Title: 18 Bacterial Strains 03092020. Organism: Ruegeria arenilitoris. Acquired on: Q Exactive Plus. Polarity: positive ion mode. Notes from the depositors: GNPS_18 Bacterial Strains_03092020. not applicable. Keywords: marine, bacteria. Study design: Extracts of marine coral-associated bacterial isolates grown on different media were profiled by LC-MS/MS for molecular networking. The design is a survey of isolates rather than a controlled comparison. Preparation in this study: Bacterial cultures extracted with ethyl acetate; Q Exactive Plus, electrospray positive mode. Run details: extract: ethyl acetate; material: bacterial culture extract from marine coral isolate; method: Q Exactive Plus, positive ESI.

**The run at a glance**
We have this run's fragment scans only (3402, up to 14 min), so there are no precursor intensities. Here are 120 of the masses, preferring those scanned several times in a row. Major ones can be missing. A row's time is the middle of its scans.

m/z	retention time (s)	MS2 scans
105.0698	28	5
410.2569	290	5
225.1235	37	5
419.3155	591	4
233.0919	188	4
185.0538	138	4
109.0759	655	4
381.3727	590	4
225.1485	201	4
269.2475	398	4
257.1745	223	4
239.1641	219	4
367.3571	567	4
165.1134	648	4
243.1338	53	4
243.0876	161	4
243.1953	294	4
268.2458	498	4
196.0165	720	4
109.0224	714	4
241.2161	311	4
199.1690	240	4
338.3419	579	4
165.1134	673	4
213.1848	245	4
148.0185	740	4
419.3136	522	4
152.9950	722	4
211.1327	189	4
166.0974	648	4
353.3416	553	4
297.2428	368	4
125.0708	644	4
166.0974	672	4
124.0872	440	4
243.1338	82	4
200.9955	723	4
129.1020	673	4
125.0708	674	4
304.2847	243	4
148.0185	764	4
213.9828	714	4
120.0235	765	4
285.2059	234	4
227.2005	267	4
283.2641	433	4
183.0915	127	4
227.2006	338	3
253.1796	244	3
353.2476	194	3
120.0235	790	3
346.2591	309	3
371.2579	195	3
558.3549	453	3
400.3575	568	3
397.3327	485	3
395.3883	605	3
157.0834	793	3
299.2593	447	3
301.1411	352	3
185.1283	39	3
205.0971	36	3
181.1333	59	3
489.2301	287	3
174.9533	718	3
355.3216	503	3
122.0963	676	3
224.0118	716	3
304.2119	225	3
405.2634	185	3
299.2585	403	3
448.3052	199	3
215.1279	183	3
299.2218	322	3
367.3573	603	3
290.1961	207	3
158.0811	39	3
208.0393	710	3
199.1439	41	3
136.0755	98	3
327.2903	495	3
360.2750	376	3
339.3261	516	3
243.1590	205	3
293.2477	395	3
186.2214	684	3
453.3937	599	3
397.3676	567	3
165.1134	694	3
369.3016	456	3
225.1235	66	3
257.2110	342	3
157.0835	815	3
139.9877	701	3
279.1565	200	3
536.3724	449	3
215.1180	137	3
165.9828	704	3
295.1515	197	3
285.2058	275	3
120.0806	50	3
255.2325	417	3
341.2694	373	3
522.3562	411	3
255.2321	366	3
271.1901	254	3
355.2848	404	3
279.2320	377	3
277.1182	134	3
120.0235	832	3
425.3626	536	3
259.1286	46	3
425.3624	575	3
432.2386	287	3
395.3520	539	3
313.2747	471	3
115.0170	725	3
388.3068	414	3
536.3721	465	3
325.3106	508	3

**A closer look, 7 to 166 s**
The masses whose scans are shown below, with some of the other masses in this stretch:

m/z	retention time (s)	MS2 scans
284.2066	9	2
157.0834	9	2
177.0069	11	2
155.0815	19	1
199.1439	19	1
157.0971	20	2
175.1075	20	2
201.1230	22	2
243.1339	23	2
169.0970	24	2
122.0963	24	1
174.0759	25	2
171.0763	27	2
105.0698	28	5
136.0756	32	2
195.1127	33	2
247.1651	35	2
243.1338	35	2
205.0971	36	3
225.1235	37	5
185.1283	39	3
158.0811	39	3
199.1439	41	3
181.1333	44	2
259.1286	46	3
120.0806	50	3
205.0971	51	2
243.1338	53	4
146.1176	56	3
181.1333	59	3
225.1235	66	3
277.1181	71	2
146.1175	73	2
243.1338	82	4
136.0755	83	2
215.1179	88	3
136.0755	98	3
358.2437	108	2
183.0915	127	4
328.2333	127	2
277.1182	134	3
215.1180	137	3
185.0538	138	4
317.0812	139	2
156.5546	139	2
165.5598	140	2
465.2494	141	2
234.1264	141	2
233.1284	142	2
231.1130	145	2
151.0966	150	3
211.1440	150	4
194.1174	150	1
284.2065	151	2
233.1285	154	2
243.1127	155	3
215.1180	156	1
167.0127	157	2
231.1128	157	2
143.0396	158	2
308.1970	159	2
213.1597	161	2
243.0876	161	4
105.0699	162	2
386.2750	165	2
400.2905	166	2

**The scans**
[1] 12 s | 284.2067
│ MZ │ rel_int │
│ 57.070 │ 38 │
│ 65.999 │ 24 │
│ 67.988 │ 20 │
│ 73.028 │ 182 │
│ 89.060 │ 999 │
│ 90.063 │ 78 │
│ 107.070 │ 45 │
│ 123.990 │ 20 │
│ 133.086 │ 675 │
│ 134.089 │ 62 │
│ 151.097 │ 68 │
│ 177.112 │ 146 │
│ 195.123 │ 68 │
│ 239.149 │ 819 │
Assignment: Ion C12H30NO6+, likely [M+NH4]+ of C12H26O6; structure open. Likely class: Organooxygen compounds.
Peaks:
m/z 239.149 C10H23O6+ (loss of C2H7N)
m/z 195.123 C8H19O5+ (loss of C4H11NO)
m/z 151.097 C6H15O4+
m/z 133.086 C6H13O3+
m/z 107.070 C4H11O3+
m/z 89.060 C4H9O2+
m/z 73.028 C3H5O2+
Possible structures for C12H26O6 [M+NH4]+ (probability):
3,6,9,12,15-Pentaoxaheptadecan-1-ol, CCOCCOCCOCCOCCOCCO (0.34)
other (0.66)

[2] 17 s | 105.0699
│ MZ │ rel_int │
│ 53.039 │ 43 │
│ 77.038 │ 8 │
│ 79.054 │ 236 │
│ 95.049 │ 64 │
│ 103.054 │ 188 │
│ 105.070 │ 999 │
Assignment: Composition C8H9+; not identified further.
Peaks:
m/z 105.070 C8H9+ precursor
m/z 79.054 C6H7+ (loss of C2H2)
m/z 53.039 C4H5+ (loss of C4H4)

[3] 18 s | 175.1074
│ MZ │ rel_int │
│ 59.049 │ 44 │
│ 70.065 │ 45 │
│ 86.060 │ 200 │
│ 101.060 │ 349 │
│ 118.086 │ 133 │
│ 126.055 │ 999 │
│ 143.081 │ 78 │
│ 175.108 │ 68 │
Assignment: Composition C7H15N2O3+; not identified further.
Peaks:
m/z 175.108 C7H15N2O3+ precursor
m/z 143.081 C6H11N2O2+ (loss of CH4O)
m/z 126.055 C6H8NO2+
m/z 118.086 C5H12NO2+ (loss of C2H3NO)
m/z 101.060 C5H9O2+ (loss of C2H6N2O)
m/z 86.060 C4H8NO+ (loss of C3H7NO2)
m/z 70.065 C4H8N+
m/z 59.049 C3H7O+

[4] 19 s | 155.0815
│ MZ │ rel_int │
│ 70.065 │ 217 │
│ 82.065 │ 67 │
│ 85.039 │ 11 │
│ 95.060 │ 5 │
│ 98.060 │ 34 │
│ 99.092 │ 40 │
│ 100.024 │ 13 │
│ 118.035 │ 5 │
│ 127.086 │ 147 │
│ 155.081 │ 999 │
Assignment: Cyclo-prolylglycine, O=C1NCC(=O)N2CCCC12 or a close isomer (C7H10N2O2, [M+H]+). Likely class: Carboxylic acids and derivatives.
Peaks:
m/z 155.081 C7H11N2O2+ precursor
m/z 127.086 C6H11N2O+ (loss of CO)
m/z 99.092 C5H11N2+ (loss of C2O2)
m/z 98.060 C5H8NO+ (loss of C2H3NO)
m/z 85.039 C3H5N2O+ (loss of C4H6O)
m/z 82.065 C5H8N+ (loss of C2H3NO2)
m/z 70.065 C4H8N+ (loss of C3H3NO2)

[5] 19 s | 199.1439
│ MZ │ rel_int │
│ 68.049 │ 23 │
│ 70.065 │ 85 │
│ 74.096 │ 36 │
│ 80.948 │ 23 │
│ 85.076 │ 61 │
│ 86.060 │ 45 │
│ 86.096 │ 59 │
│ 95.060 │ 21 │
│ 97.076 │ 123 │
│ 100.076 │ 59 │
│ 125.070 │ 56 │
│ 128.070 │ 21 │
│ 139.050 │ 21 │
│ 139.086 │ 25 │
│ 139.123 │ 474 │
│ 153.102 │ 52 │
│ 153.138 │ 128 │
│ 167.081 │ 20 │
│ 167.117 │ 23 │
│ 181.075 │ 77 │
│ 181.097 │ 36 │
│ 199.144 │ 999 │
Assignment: Composition C10H19N2O2+; not identified further. Likely class: Carboxylic acids and derivatives.
Peaks:
m/z 199.144 C10H19N2O2+ precursor
m/z 167.117 C9H15N2O+ (loss of CH4O)
m/z 153.138 C9H17N2+ (loss of CH2O2)
m/z 153.102 C8H13N2O+ (loss of C2H6O)
m/z 139.123 C8H15N2+ (loss of C2H4O2)
m/z 139.086 C7H11N2O+ (loss of C3H8O)
m/z 128.070 C6H10NO2+ (loss of C4H9N)
m/z 125.070 C6H9N2O+ (loss of C4H10O)
m/z 100.076 C5H10NO+ (loss of C5H9NO)
m/z 97.076 C5H9N2+
m/z 95.060 C5H7N2+
m/z 86.096 C5H12N+
m/z 86.060 C4H8NO+
m/z 85.076 C4H9N2+
m/z 74.096 C4H12N+
m/z 70.065 C4H8N+
m/z 68.049 C4H6N+

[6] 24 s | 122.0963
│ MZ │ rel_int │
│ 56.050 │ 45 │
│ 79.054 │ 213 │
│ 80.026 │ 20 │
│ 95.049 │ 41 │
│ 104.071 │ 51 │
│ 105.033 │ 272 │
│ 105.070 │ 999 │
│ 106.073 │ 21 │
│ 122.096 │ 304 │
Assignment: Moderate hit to Phenethylamine, NCCc1ccccc1; C8H11N as [M+H]+. The formula is firmer than the structure. Class: Benzenoids / Benzene and substituted derivatives.
Peaks:
m/z 122.096 C8H12N+ precursor
m/z 105.070 C8H9+ (loss of NH3)
m/z 79.054 C6H7+ (loss of C2H5N)

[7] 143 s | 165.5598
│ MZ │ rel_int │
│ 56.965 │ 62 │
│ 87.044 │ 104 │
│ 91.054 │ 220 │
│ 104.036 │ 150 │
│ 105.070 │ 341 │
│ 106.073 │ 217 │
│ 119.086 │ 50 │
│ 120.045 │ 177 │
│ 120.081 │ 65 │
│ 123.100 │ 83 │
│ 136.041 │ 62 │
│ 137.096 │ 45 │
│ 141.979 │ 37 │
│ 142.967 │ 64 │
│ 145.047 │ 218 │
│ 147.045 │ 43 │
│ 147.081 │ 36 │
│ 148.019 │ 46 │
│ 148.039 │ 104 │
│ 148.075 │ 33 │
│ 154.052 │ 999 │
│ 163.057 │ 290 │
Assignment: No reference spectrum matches. No confident formula.

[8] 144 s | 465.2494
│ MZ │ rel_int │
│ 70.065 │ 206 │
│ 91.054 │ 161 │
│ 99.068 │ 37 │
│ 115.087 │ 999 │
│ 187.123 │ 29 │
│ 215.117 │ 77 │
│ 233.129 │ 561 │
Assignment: Composition C26H33N4O4+; not identified further. Likely class: Carboxylic acids and derivatives.
Peaks:
m/z 233.129 C13H17N2O2+
m/z 215.117 C13H15N2O+
m/z 115.087 C5H11N2O+
m/z 91.054 C7H7+
m/z 70.065 C4H8N+

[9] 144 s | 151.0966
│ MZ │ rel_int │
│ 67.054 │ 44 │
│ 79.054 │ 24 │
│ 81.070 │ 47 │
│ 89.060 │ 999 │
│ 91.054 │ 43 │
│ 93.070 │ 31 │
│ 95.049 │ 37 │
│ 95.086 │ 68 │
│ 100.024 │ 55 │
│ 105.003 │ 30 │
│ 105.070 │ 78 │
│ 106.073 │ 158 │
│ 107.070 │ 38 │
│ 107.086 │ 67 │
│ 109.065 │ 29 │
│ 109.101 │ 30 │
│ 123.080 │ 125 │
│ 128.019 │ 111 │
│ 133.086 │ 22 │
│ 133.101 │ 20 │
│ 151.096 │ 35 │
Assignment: Ion C6H15O4+, likely [M+H]+ of C6H14O4; structure open. Likely class: Organooxygen compounds.
Peaks:
m/z 151.096 C6H15O4+ precursor
m/z 89.060 C4H9O2+ (loss of C2H6O2)
m/z 67.054 C5H7+
Possible structures for C6H14O4 [M+H]+ (probability):
Triethylene glycol, OCCOCCOCCO (0.62)
other (0.38)

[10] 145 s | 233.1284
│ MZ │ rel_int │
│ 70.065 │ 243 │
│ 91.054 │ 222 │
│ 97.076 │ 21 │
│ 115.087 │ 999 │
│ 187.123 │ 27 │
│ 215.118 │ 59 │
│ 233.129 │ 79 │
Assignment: Composition C13H17N2O2+; not identified further. Likely class: Carboxylic acids and derivatives.
Peaks:
m/z 233.129 C13H17N2O2+ precursor
m/z 215.118 C13H15N2O+ (loss of H2O)
m/z 115.087 C5H11N2O+
m/z 91.054 C7H7+
m/z 70.065 C4H8N+

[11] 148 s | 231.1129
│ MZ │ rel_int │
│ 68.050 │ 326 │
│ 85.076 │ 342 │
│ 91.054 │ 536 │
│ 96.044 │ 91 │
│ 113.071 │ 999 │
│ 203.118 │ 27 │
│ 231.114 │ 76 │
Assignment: Composition C13H15N2O2+; not identified further.
Peaks:
m/z 231.114 C13H15N2O2+ precursor
m/z 113.071 C5H9N2O+
m/z 96.044 C5H6NO+
m/z 91.054 C7H7+
m/z 85.076 C4H9N2+
m/z 68.050 C4H6N+
Possible structures for C13H14N2O2 [M+H]+ (probability):
N-(2-ethenyl-4-oxoazetidin-3-yl)-2-phenylacetamide, C=CC1NC(=O)C1NC(=O)Cc1ccccc1 (0.06)
O=C(Cc1ccccc1)NC1CC=CNC1=O (in silico) (0.04)
other (0.90)

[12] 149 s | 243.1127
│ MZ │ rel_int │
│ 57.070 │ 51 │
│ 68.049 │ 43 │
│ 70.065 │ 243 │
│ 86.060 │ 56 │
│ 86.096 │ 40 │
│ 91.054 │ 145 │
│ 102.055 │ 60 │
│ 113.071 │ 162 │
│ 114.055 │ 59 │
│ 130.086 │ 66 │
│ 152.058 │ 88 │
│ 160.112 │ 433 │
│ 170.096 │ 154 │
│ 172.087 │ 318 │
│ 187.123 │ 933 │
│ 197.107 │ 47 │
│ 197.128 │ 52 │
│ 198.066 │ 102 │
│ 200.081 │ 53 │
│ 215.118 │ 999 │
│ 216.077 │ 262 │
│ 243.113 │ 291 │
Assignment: Composition C14H15N2O2+; not identified further.
Peaks:
m/z 243.113 C14H15N2O2+ precursor
m/z 215.118 C13H15N2O+ (loss of CO)
m/z 197.107 C13H13N2+ (loss of CH2O2)
m/z 187.123 C12H15N2+ (loss of C2O2)
m/z 170.096 C12H12N+ (loss of C2H3NO2)
m/z 160.112 C11H14N+ (loss of C3HNO2)
m/z 114.055 C5H8NO2+
m/z 113.071 C5H9N2O+
m/z 102.055 C4H8NO2+
m/z 91.054 C7H7+
m/z 86.060 C4H8NO+
m/z 70.065 C4H8N+
m/z 68.049 C4H6N+
m/z 57.070 C4H9+
Possible structures (probability):
cyclo(-L-Phe-D-6-Hyp), O=C1C(Cc2ccccc2)N=C(O)C2(O)CCCN12 as [M+H-H2O]+ (0.10)
cyclo(6,7-en-Pro-Phe), O=C1NC(Cc2ccccc2)C(=O)N2CCC=C12 as [M+H]+ (0.08)
other (0.82)

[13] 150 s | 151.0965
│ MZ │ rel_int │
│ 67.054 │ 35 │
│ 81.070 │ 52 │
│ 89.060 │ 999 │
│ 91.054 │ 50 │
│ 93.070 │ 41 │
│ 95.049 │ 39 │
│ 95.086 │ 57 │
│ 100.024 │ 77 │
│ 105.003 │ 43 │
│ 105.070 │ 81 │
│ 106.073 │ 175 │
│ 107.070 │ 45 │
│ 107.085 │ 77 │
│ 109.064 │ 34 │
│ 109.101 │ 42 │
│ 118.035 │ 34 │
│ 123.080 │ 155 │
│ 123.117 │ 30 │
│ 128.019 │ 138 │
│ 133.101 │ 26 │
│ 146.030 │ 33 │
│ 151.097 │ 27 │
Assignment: Ion C6H15O4+, likely [M+H]+ of C6H14O4; structure open. Likely class: Organooxygen compounds.
Peaks:
m/z 151.097 C6H15O4+ precursor
m/z 107.070 C4H11O3+ (loss of C2H4O)
m/z 89.060 C4H9O2+ (loss of C2H6O2)
Possible structures for C6H14O4 [M+H]+ (probability):
Triethylene glycol, OCCOCCOCCO (0.62)
other (0.38)

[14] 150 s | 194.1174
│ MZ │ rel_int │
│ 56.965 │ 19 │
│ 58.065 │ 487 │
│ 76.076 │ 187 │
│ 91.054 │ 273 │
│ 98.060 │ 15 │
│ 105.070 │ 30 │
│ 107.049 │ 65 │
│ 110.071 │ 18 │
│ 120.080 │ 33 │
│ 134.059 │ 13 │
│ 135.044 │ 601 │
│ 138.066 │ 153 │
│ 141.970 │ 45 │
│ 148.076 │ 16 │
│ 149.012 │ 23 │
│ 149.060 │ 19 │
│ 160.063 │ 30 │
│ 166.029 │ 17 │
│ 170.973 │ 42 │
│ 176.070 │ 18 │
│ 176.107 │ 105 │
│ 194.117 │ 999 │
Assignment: Ion C11H16NO2+, likely [M+H]+ of C11H15NO2; structure open. Likely class: Benzene and substituted derivatives.
Peaks:
m/z 194.117 C11H16NO2+ precursor
m/z 176.107 C11H14NO+ (loss of H2O)
m/z 135.044 C8H7O2+ (loss of C3H9N)
m/z 120.080 C8H10N+ (loss of C3H6O2)
m/z 107.049 C7H7O+ (loss of C4H9NO)
m/z 105.070 C8H9+ (loss of C3H7NO2)
m/z 91.054 C7H7+
m/z 76.076 C3H10NO+
m/z 58.065 C3H8N+

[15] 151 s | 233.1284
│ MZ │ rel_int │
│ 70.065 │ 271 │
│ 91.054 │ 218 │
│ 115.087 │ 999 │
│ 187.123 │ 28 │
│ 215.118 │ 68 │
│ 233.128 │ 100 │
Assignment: Composition C13H17N2O2+; not identified further. Likely class: Carboxylic acids and derivatives.
Peaks:
m/z 233.128 C13H17N2O2+ precursor
m/z 215.118 C13H15N2O+ (loss of H2O)
m/z 115.087 C5H11N2O+
m/z 91.054 C7H7+
m/z 70.065 C4H8N+

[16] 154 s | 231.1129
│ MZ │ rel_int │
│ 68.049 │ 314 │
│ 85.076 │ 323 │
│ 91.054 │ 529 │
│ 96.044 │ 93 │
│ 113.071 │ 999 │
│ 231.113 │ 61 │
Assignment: Composition C13H15N2O2+; not identified further.
Peaks:
m/z 231.113 C13H15N2O2+ precursor
m/z 113.071 C5H9N2O+
m/z 96.044 C5H6NO+
m/z 91.054 C7H7+
m/z 85.076 C4H9N2+
m/z 68.049 C4H6N+

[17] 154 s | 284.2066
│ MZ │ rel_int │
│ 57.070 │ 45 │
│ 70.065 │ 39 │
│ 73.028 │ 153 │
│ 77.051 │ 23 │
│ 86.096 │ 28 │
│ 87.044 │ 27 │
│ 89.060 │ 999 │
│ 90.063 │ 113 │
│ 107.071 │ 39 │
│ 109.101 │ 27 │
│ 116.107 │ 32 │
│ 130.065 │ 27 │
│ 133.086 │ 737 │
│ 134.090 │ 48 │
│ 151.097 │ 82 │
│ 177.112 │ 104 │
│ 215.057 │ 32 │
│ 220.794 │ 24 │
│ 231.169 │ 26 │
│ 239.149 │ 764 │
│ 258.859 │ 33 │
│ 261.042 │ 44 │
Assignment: Ion C12H30NO6+, likely [M+NH4]+ of C12H26O6; structure open. Likely class: Organooxygen compounds.
Peaks:
m/z 239.149 C10H23O6+ (loss of C2H7N)
m/z 151.097 C6H15O4+
m/z 133.086 C6H13O3+
m/z 89.060 C4H9O2+
m/z 73.028 C3H5O2+
m/z 57.070 C4H9+
Possible structures for C12H26O6 [M+NH4]+ (probability):
3,6,9,12,15-Pentaoxaheptadecan-1-ol, CCOCCOCCOCCOCCOCCO (0.33)
other (0.67)

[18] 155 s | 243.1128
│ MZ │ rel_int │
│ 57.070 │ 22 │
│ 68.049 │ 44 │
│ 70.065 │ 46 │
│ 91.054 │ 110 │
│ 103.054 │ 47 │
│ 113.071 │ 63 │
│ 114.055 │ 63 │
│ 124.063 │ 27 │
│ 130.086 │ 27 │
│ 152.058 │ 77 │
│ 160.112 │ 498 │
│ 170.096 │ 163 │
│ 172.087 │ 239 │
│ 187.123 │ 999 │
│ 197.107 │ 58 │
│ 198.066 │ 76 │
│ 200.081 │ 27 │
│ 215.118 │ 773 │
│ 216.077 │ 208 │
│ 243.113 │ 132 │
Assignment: Composition C14H15N2O2+; not identified further. Likely class: Carboxylic acids and derivatives.
Peaks:
m/z 243.113 C14H15N2O2+ precursor
m/z 215.118 C13H15N2O+ (loss of CO)
m/z 197.107 C13H13N2+ (loss of CH2O2)
m/z 187.123 C12H15N2+ (loss of C2O2)
m/z 170.096 C12H12N+ (loss of C2H3NO2)
m/z 160.112 C11H14N+ (loss of C3HNO2)
m/z 114.055 C5H8NO2+
m/z 113.071 C5H9N2O+
m/z 103.054 C8H7+
m/z 91.054 C7H7+
m/z 70.065 C4H8N+
m/z 68.049 C4H6N+

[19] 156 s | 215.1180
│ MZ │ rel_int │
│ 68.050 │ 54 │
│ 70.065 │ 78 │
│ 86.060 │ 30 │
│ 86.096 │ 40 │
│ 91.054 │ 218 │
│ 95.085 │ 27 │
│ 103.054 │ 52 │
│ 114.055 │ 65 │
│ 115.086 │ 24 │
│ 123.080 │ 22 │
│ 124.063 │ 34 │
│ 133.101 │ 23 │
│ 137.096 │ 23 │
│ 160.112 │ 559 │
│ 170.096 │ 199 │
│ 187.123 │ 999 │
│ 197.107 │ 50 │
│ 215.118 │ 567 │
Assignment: Composition C13H15N2O+; not identified further.
Peaks:
m/z 215.118 C13H15N2O+ precursor
m/z 197.107 C13H13N2+ (loss of H2O)
m/z 187.123 C12H15N2+ (loss of CO)
m/z 170.096 C12H12N+ (loss of CH3NO)
m/z 160.112 C11H14N+ (loss of C2HNO)
m/z 103.054 C8H7+
m/z 91.054 C7H7+
m/z 70.065 C4H8N+
m/z 68.050 C4H6N+

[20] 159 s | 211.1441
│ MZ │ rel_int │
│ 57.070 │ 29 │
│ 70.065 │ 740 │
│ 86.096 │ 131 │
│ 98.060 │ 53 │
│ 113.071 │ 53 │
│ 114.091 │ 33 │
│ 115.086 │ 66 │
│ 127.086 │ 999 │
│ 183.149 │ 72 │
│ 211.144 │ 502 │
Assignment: C11H18N2O2, [M+H]+: Cyclo(proline-leucine) or an isomer (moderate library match). C1(=O)C(CC(C)C)NC(=O)C2CCCN12.
Peaks:
m/z 211.144 C11H19N2O2+ precursor
m/z 183.149 C10H19N2O+ (loss of CO)
m/z 127.086 C6H11N2O+ (loss of C5H8O)
m/z 114.091 C6H12NO+ (loss of C5H7NO)
m/z 98.060 C5H8NO+
m/z 86.096 C5H12N+
m/z 70.065 C4H8N+

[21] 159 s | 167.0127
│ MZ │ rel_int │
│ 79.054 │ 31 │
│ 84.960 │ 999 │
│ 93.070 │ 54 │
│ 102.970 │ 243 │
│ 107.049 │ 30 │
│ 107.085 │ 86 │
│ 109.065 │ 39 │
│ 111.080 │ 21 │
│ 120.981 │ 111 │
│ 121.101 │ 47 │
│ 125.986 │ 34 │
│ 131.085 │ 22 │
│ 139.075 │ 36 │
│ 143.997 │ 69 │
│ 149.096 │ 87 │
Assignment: Reads as inorganic or metal-containing ion.

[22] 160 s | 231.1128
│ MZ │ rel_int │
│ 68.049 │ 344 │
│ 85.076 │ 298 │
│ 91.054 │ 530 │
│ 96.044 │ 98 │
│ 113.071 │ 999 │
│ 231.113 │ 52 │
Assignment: Composition C13H15N2O2+; not identified further.
Peaks:
m/z 231.113 C13H15N2O2+ precursor
m/z 113.071 C5H9N2O+
m/z 96.044 C5H6NO+
m/z 91.054 C7H7+
m/z 85.076 C4H9N2+
m/z 68.049 C4H6N+

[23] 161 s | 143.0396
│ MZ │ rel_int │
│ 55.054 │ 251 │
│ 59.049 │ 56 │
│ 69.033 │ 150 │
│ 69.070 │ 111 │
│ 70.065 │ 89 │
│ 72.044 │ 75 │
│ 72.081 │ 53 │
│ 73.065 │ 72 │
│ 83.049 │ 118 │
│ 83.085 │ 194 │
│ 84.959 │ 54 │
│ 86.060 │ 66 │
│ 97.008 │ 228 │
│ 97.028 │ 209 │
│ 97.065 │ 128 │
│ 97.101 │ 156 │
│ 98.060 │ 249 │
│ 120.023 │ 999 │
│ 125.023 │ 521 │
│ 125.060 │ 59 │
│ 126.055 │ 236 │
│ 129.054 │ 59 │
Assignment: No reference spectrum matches. No confident formula. Fragments with one fitting formula: 98.060 C5H8NO+, 97.065 C6H9O+, 72.044 C3H6NO+, 70.065 C4H8N+, 69.070 C5H9+.

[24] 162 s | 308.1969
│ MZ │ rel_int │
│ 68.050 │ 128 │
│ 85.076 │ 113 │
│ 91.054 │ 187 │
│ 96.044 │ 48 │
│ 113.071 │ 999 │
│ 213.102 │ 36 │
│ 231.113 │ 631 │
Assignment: Formula only (level 4): C16H25N3O3, [M+H]+.
Peaks:
m/z 231.113 C13H15N2O2+
m/z 113.071 C5H9N2O+
m/z 96.044 C5H6NO+
m/z 91.054 C7H7+
m/z 85.076 C4H9N2+
m/z 68.050 C4H6N+

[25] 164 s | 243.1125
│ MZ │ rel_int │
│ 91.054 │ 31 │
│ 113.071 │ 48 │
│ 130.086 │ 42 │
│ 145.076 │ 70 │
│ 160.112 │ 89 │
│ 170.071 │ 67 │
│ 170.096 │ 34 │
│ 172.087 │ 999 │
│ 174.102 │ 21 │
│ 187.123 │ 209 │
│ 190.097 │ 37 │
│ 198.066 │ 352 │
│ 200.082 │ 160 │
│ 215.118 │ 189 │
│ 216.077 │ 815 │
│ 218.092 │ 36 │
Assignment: Composition C14H15N2O2+; not identified further. This scan alone may not settle the call.

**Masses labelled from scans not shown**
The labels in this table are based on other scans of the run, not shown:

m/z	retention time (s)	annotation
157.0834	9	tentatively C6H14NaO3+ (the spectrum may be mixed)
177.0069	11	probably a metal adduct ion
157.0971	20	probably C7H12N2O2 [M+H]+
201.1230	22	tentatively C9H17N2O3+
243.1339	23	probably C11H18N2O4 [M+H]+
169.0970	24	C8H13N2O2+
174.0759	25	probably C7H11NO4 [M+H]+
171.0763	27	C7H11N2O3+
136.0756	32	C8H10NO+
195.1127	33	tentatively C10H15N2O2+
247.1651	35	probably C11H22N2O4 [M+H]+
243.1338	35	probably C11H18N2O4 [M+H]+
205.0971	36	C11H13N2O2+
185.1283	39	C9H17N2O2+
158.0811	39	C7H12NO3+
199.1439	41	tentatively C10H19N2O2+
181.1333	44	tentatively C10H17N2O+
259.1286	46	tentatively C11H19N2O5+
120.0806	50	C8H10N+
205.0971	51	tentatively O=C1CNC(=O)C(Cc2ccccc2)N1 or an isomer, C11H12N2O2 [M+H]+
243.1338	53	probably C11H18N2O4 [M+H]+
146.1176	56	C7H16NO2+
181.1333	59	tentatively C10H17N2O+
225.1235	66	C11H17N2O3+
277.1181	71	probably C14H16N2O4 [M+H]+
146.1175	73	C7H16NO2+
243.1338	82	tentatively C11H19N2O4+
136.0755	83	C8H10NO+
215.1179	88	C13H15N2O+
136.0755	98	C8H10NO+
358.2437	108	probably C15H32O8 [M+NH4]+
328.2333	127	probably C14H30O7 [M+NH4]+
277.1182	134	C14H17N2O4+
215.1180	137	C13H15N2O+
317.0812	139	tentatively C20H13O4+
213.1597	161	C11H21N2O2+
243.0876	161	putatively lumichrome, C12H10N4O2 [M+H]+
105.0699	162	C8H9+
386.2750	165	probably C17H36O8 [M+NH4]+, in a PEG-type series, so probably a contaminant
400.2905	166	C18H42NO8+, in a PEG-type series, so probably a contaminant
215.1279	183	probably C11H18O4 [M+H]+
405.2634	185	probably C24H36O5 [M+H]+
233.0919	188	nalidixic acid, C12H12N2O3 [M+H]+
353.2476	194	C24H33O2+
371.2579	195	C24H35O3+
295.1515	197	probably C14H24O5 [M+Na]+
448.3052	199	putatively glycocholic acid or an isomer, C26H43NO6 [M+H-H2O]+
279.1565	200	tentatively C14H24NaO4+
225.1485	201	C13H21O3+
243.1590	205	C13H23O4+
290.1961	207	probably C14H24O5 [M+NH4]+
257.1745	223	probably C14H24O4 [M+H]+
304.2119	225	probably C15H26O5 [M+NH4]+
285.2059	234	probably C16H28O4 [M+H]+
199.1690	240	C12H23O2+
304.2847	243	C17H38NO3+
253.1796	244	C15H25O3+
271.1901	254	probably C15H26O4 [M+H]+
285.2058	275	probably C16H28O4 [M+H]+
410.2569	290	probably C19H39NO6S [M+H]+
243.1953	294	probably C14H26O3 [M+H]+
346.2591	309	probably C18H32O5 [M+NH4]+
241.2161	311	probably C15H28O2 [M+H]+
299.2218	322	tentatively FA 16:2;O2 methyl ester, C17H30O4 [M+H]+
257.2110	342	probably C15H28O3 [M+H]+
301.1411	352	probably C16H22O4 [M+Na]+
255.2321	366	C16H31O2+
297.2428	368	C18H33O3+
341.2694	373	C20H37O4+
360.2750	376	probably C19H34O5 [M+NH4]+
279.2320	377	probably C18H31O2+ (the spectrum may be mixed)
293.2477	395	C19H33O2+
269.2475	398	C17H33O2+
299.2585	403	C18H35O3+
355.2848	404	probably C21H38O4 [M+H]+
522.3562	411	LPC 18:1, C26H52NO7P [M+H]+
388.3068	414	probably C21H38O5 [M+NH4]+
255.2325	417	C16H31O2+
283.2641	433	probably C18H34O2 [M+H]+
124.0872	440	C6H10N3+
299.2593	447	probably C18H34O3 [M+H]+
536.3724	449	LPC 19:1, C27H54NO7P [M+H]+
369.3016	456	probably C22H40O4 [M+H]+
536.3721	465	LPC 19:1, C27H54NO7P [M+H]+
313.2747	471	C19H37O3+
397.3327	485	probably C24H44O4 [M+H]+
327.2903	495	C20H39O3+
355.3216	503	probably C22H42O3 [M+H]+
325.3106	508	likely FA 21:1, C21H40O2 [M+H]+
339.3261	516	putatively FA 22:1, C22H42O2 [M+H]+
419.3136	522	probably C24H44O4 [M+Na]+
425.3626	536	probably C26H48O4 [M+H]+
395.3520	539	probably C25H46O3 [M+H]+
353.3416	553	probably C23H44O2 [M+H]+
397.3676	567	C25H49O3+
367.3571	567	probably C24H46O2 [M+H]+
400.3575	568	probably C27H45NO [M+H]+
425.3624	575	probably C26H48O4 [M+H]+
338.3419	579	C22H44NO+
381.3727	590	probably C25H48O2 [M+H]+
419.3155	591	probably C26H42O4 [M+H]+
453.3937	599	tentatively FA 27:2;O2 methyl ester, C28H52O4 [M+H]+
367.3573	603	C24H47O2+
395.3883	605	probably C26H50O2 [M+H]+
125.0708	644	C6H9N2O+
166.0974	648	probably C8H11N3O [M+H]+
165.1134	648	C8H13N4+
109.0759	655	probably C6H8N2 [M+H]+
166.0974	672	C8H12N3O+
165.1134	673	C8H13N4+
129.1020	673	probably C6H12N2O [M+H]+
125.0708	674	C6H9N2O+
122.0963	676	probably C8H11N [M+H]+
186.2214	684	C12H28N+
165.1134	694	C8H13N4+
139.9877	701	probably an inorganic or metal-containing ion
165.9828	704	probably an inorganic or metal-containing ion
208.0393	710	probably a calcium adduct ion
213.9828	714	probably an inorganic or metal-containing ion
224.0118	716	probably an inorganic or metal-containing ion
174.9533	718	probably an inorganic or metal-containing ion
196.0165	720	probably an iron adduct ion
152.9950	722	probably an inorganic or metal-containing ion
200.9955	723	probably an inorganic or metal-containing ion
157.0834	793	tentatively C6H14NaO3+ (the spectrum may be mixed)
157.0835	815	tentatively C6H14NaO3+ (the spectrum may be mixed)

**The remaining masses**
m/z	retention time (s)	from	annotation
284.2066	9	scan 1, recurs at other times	probably C12H26O6 [M+NH4]+ (perhaps background, or a peak's tail)
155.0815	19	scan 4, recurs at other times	Cyclo-prolylglycine or an isomer, C7H10N2O2 [M+H]+ (perhaps background, or a peak's tail)
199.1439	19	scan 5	C10H19N2O2+
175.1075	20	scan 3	C7H15N2O3+
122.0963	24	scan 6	tentatively Phenethylamine or an isomer, C8H11N [M+H]+
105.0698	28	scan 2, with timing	probably [M+H-NH3]+ of the molecule that gives 122.0963 (tentatively Phenethylamine or an isomer)
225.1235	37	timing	probably [M+H-H2O]+ of the molecule that gives 243.1338 (C11H18N2O4)
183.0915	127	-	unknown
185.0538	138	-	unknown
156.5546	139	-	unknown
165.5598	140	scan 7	unknown
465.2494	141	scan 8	C26H33N4O4+
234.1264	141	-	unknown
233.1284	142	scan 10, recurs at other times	C13H17N2O2+ (perhaps background, or a peak's tail)
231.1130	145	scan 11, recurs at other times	C13H15N2O2+ (perhaps background, or a peak's tail)
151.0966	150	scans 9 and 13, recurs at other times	probably C6H14O4 [M+H]+ (perhaps background, or a peak's tail)
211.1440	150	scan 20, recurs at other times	tentatively Cyclo(proline-leucine) or an isomer, C11H18N2O2 [M+H]+ (perhaps background, or a peak's tail)
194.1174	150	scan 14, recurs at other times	probably C11H15NO2 [M+H]+ (perhaps background, or a peak's tail)
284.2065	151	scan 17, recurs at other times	probably C12H26O6 [M+NH4]+ (perhaps background, or a peak's tail)
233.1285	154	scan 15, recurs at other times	C13H17N2O2+ (perhaps background, or a peak's tail)
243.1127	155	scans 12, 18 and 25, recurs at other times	C14H15N2O2+ (perhaps background, or a peak's tail)
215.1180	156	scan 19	C13H15N2O+
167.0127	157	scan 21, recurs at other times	probably an inorganic or metal-containing ion (perhaps background, or a peak's tail)
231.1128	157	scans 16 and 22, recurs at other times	C13H15N2O2+ (perhaps background, or a peak's tail)
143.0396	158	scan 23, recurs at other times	unknown (perhaps background, or a peak's tail)
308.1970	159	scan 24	probably C16H25N3O3 [M+H]+
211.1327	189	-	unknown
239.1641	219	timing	probably [M+H-H2O]+ of the molecule that gives 257.1745 (C14H24O4)
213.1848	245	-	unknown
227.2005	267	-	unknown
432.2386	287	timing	probably [M+Na]+ of the molecule that gives 410.2569 (C19H39NO6S)
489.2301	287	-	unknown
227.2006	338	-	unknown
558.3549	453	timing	probably [M+Na]+ of the molecule that gives 536.3724 (LPC 19:1)
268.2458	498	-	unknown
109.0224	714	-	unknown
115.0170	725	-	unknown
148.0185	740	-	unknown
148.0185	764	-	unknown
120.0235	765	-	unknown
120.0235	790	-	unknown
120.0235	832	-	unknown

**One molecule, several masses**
- At 24 s, 2 masses probably come from one molecule, tentatively Phenethylamine or an isomer (C8H11N): 122.0963 [M+H]+ and 105.0698 [M+H-NH3]+.
- At 35 s, 2 masses probably come from one molecule, C11H18N2O4: 243.1338 [M+H]+ and 225.1235 [M+H-H2O]+.
- At 223 s, 2 masses probably come from one molecule, C14H24O4: 257.1745 [M+H]+ and 239.1641 [M+H-H2O]+.
- At 290 s, 2 masses probably come from one molecule, C19H39NO6S: 410.2569 [M+H]+ and 432.2386 [M+Na]+.
- At 449 s, 2 masses probably come from one molecule, LPC 19:1 (C27H54NO7P): 536.3724 [M+H]+ and 558.3549 [M+Na]+.